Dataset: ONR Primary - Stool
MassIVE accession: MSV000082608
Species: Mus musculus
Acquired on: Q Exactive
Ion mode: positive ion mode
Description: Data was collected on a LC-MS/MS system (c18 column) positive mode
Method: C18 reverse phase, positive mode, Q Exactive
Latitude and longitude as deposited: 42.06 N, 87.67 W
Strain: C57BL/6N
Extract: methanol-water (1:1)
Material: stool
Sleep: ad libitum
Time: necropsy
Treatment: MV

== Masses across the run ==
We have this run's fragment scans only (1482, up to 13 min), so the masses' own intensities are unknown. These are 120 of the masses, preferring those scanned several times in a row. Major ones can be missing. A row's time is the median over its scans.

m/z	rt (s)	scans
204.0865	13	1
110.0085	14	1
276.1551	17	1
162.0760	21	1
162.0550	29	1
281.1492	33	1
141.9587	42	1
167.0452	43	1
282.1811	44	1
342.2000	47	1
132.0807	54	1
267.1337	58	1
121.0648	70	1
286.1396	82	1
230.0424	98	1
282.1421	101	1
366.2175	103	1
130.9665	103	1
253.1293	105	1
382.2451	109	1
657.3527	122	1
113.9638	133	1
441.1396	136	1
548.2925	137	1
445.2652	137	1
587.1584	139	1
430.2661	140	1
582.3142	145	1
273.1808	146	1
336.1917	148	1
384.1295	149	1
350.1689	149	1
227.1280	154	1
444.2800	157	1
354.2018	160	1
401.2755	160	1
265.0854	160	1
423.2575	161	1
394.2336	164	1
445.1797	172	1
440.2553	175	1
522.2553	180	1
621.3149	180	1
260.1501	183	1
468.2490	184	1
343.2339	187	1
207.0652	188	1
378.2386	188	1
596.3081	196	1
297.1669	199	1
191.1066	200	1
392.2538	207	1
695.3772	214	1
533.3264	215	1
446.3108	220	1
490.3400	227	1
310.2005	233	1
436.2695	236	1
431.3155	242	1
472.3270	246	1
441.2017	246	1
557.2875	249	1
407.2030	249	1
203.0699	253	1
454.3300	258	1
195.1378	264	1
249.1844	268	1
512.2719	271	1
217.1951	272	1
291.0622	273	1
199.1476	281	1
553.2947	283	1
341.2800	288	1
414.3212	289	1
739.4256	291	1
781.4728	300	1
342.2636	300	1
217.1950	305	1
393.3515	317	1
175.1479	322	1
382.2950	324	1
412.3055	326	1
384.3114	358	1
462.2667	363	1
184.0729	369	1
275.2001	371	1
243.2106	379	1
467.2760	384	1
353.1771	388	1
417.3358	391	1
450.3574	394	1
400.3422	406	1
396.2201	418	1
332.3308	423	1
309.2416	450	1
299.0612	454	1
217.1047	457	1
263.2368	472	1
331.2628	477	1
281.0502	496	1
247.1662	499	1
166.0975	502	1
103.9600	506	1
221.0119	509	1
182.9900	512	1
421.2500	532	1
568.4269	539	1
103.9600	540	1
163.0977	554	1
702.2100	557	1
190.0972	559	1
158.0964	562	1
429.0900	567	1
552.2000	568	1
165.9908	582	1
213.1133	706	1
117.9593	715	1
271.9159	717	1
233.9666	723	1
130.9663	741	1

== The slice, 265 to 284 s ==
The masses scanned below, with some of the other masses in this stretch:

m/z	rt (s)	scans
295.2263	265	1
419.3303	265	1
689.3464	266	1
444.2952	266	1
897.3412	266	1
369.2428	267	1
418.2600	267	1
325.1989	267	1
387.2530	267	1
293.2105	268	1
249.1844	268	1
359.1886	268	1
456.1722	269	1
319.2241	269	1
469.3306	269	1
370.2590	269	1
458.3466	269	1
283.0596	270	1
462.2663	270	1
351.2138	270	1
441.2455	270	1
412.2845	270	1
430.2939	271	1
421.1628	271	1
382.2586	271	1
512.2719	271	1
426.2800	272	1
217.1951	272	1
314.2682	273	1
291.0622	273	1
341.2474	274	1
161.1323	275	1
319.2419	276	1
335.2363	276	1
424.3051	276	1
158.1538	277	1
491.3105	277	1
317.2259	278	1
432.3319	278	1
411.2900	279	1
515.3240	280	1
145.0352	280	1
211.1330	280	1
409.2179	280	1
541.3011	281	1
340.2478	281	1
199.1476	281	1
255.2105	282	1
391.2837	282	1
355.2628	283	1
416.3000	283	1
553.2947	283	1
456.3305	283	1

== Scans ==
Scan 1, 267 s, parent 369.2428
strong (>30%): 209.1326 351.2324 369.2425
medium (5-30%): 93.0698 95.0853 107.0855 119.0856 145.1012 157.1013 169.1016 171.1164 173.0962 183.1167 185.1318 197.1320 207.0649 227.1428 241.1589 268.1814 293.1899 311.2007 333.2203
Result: Ion formula C24H33O3+; adduct and structure open. (p = 1.00) Class: Steroids and steroid derivatives.

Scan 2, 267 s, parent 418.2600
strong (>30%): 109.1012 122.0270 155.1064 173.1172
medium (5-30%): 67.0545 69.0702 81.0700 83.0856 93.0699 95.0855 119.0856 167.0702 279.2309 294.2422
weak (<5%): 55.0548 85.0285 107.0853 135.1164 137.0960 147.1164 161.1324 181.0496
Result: Likely formula C21H39NO5S ([M+H]+, ion C21H40NO5S+). (p = 0.91) Class: Fatty Acyls.

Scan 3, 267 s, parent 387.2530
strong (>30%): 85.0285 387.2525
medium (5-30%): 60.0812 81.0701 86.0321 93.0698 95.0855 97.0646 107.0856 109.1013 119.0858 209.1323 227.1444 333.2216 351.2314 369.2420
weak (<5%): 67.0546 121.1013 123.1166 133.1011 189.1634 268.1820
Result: Ion formula C24H35O4+; adduct and structure open. (p = 0.99) Class: Steroids and steroid derivatives.

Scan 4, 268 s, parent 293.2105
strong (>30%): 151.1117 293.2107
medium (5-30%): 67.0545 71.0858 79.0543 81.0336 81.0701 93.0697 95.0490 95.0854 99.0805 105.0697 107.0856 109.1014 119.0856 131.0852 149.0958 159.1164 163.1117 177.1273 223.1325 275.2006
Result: Ion formula C18H29O3+; adduct and structure open. (p = 1.00)

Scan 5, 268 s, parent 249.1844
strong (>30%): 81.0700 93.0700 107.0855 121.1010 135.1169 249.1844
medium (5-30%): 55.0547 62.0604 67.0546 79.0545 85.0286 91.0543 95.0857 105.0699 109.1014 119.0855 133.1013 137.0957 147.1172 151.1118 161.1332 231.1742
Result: Ion formula C16H25O2+; adduct and structure open. (p = 1.00)

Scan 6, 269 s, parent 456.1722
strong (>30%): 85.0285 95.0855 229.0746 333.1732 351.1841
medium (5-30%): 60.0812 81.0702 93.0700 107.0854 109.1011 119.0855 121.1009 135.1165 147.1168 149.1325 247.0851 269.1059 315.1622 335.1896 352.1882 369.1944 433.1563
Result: Low-mass fragments fit 121.1009 C9H13+, 107.0854 C8H11+, 95.0855 C7H11+, 85.0285 C4H5O2+, 81.0702 C6H9+. Often a marker: 85.0285 (the acylcarnitine marker); isomers are possible. Ranked ion formulas (unconfirmed): C18H34NO8S2+, score 0.20. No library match.

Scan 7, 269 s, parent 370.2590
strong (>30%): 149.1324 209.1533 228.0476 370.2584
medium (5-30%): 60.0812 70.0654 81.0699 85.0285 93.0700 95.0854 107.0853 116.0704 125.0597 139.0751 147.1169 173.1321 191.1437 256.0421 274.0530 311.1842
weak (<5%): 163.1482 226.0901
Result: Tentative composition C20H36NO5+. (p = 0.70)

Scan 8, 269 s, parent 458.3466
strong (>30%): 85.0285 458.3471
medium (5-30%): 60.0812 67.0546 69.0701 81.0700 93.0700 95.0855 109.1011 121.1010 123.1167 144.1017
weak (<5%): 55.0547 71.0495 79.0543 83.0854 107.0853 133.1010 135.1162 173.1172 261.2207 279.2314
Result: Fragments are those of a acylcarnitine. Mass fits CAR 18:1;O2, C25H47NO6, as [M+H]+.

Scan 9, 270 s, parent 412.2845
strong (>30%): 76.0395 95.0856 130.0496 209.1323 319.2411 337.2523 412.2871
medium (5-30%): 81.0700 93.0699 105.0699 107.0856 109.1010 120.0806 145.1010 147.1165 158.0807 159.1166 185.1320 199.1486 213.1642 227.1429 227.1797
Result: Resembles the [M+H-2H2O]+ spectrum of Glycoursodeoxycholic acid (CC(CCC(=O)NCC(=O)O)C1CCC2C3C(O)CC4CC(O)CCC4(C)C3CCC12C, m/z 414.3003); the precursor differs by -H2. That gives C26H38NO3+. The formula is firmer than the structure.

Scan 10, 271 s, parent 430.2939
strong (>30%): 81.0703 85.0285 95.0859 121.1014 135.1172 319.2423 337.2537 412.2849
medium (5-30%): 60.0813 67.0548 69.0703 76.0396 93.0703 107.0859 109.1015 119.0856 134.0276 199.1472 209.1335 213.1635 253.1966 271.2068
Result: Tentative composition C26H40NO4+. (p = 0.78)

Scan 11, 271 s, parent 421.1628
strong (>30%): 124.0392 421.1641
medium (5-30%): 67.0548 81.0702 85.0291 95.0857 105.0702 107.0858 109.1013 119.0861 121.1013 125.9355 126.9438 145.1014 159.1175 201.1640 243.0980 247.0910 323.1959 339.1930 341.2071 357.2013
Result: Precursor loses SO3 to 341.2071. Low-mass fragments fit 124.0392 C6H6NO2+, 109.1013 C8H13+, 107.0858 C8H11+, 95.0857 C7H11+, 81.0702 C6H9+. No confident formula. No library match.

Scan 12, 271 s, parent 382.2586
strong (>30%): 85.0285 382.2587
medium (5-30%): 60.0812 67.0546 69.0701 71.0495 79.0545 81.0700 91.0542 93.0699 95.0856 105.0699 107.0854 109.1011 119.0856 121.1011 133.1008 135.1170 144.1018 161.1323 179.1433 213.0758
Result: Fragments are those of a acylcarnitine. Mass fits CAR 14:3;O, C21H35NO5, as [M+H]+.

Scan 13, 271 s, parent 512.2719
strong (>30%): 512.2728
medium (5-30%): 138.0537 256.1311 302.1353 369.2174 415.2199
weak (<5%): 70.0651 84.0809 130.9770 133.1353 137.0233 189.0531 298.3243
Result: Likely formula C26H39N3O6 ([M+Na]+, ion C26H39N3NaO6+). (p = 0.93)

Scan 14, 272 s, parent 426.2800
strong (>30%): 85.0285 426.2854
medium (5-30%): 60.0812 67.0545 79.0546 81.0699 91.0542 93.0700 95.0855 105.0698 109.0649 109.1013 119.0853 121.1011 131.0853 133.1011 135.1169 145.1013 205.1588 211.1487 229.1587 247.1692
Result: Low-mass fragments fit 119.0853 C9H11+, 95.0855 C7H11+, 85.0285 C4H5O2+, 81.0699 C6H9+, 60.0812 C3H10N+. Often a marker: 85.0285 (the acylcarnitine marker); isomers are possible. No confident formula. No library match.

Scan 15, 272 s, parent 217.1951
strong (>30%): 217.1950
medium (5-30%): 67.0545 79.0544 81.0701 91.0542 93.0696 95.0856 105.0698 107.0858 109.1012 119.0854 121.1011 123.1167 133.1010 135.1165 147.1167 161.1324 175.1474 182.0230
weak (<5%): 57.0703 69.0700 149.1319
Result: Ion formula C16H25+; adduct and structure open. (p = 1.00)

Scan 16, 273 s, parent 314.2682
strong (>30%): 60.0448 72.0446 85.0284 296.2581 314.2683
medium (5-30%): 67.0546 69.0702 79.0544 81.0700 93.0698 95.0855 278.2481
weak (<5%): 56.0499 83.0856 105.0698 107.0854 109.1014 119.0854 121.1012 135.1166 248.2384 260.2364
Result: Ion formula C18H36NO3+; adduct and structure open. (p = 1.00).
Ranked candidates for C18H35NO3 [M+H]+:
12-[5-hydroxy-6-(hydroxymethyl)piperidin-2-yl]dodecan-2-one, CC(=O)CCCCCCCCCCC1CCC(O)C(CO)N1 0.06
Prosopinine, CCC(=O)CCCCCCCCCC1CCC(O)C(CO)N1 0.05
12-[5-hydroxy-6-(hydroxymethyl)piperidin-2-yl]dodecan-6-one, CCCCCC(=O)CCCCCCC1CCC(O)C(CO)N1 0.04
none of these 0.85

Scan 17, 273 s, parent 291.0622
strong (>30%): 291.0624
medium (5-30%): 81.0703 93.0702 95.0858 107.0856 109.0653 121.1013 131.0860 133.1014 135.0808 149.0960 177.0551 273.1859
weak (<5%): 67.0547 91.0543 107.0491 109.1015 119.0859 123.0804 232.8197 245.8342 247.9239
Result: [M+Na]+ of C16H12O4; best candidate, uncertain: Furobufen, O=C(O)CCC(=O)c1ccc2oc3ccccc3c2c1.

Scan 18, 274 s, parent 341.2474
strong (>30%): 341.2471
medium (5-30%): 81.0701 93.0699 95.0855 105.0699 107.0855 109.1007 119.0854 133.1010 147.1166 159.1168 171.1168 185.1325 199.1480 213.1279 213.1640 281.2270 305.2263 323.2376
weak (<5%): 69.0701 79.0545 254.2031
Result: Likely formula C23H36O4 ([M+H-2H2O]+, ion C23H33O2+). (p = 0.82).
Ranked candidates for C23H36O4 [M+H-2H2O]+:
CC(CC(=O)O)C1CCC2C3C=CC4CC(O)CCC4(C)C3CC(O)C12C 0.08
CC(CC(=O)O)C1C=CC2C3C(O)CC4CC(O)CCC4(C)C3CCC12C (in silico) 0.03
none of these 0.89

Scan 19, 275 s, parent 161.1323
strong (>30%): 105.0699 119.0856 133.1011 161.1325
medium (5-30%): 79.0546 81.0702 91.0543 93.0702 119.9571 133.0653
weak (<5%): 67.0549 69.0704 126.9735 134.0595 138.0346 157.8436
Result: Ion formula C12H17+; adduct and structure open. (p = 1.00)

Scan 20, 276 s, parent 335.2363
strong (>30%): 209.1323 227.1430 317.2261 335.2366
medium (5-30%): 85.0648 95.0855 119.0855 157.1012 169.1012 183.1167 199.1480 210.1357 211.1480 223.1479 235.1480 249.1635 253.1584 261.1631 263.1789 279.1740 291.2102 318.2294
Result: Tentative composition C24H31O+. (p = 0.85)

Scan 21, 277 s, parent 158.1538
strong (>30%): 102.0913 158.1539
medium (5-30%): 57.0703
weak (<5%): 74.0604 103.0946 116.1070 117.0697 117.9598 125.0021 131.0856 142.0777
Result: Likely formula C9H19NO ([M+H]+, ion C9H20NO+). (p = 0.98)

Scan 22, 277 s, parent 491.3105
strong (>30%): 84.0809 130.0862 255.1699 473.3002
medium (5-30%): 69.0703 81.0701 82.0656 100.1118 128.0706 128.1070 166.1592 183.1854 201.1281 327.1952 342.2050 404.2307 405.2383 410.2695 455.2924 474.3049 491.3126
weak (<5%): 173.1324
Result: Tentative composition C27H43N2O6+. (p = 0.77)

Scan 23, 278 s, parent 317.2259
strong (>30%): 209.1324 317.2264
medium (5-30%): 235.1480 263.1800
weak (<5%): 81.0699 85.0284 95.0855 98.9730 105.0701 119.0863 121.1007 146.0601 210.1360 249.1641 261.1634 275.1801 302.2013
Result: Tentative composition C24H29+. (p = 0.83)

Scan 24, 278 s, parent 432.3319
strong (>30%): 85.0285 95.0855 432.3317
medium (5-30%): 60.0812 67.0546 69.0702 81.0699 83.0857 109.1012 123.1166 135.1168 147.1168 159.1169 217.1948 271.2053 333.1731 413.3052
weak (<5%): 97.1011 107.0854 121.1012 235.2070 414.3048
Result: Level 3: CAR 16:0;O2 | C23H45NO6 | [M+H]+. Only the carbons, unsaturation and extra oxygens of the chain are known.

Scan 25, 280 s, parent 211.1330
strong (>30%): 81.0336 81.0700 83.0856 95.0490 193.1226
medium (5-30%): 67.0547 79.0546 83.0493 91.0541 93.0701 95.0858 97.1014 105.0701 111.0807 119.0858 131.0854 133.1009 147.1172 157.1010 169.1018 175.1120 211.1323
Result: Ion formula C12H19O3+; adduct and structure open. (p = 1.00)

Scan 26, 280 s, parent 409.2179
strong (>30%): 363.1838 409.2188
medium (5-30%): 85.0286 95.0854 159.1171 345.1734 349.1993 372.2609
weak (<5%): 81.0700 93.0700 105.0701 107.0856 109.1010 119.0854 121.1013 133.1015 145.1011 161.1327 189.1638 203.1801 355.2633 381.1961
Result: Low-mass fragments fit 159.1171 C12H15+, 121.1013 C9H13+, 105.0701 C8H9+, 95.0854 C7H11+, 85.0286 C4H5O2+. No confident formula. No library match.

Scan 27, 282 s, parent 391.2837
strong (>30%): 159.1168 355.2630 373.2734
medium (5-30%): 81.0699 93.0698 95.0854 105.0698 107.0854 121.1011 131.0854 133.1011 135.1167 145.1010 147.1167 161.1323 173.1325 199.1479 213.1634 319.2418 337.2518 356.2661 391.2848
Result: Likely formula C24H38O4 ([M+H]+, ion C24H39O4+). (p = 0.81). Class: Steroids and steroid derivatives.
Ranked candidates for C24H38O4 [M+H]+:
CC(CCC(=O)O)C1CCC2C3CC(=O)C4CC(O)CCC4(C)C3CCC12C 0.09
3beta,7beta-Dihydroxychol-5-en-24-oic Acid, CC(CCC(=O)O)C1CCC2C3C(O)C=C4CC(O)CCC4(C)C3CCC12C 0.05
none of these 0.86

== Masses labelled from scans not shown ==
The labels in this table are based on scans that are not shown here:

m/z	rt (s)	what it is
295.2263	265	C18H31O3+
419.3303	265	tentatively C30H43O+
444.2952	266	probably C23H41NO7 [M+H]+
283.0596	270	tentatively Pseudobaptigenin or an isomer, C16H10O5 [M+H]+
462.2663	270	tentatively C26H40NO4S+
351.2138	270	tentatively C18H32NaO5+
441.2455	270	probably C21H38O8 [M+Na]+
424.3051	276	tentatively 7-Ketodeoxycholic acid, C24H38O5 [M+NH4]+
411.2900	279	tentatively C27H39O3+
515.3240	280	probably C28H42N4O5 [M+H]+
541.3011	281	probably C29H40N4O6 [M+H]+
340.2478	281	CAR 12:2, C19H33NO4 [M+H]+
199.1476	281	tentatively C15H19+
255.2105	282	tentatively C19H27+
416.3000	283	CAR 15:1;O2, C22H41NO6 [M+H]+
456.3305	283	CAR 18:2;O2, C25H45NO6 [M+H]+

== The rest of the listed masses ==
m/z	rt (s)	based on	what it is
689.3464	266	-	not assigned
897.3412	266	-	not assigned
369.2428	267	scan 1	C24H33O3+
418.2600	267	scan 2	probably C21H39NO5S [M+H]+
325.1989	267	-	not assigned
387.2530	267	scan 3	C24H35O4+
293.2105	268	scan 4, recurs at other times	C18H29O3+ (perhaps background, or a peak's tail)
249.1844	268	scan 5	C16H25O2+
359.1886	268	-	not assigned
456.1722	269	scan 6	not assigned
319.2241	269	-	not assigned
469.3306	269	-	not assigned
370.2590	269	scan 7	tentatively C20H36NO5+
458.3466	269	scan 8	CAR 18:1;O2, C25H47NO6 [M+H]+
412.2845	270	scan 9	C26H38NO3+
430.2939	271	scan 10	tentatively C26H40NO4+
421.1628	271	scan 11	not assigned
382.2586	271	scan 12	CAR 14:3;O, C21H35NO5 [M+H]+
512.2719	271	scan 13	probably C26H39N3O6 [M+Na]+
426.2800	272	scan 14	not assigned
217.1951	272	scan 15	C16H25+
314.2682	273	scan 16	C18H36NO3+
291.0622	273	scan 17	tentatively Furobufen, C16H12O4 [M+Na]+
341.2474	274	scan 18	probably C23H36O4 [M+H-2H2O]+
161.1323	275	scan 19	C12H17+
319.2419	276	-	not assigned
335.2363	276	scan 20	tentatively C24H31O+
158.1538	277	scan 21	probably C9H19NO [M+H]+
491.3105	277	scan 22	tentatively C27H43N2O6+
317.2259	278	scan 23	tentatively C24H29+
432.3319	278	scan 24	CAR 16:0;O2, C23H45NO6 [M+H]+
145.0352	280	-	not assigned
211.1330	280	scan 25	C12H19O3+
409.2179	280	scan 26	not assigned
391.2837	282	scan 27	probably C24H38O4 [M+H]+
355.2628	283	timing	probably [M+H-2H2O]+ of the molecule that gives 391.2837 (C24H38O4)
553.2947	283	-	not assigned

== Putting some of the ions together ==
- At 282 s, 2 masses probably come from one molecule, C24H38O4: 391.2837 [M+H]+ and 355.2628 [M+H-2H2O]+.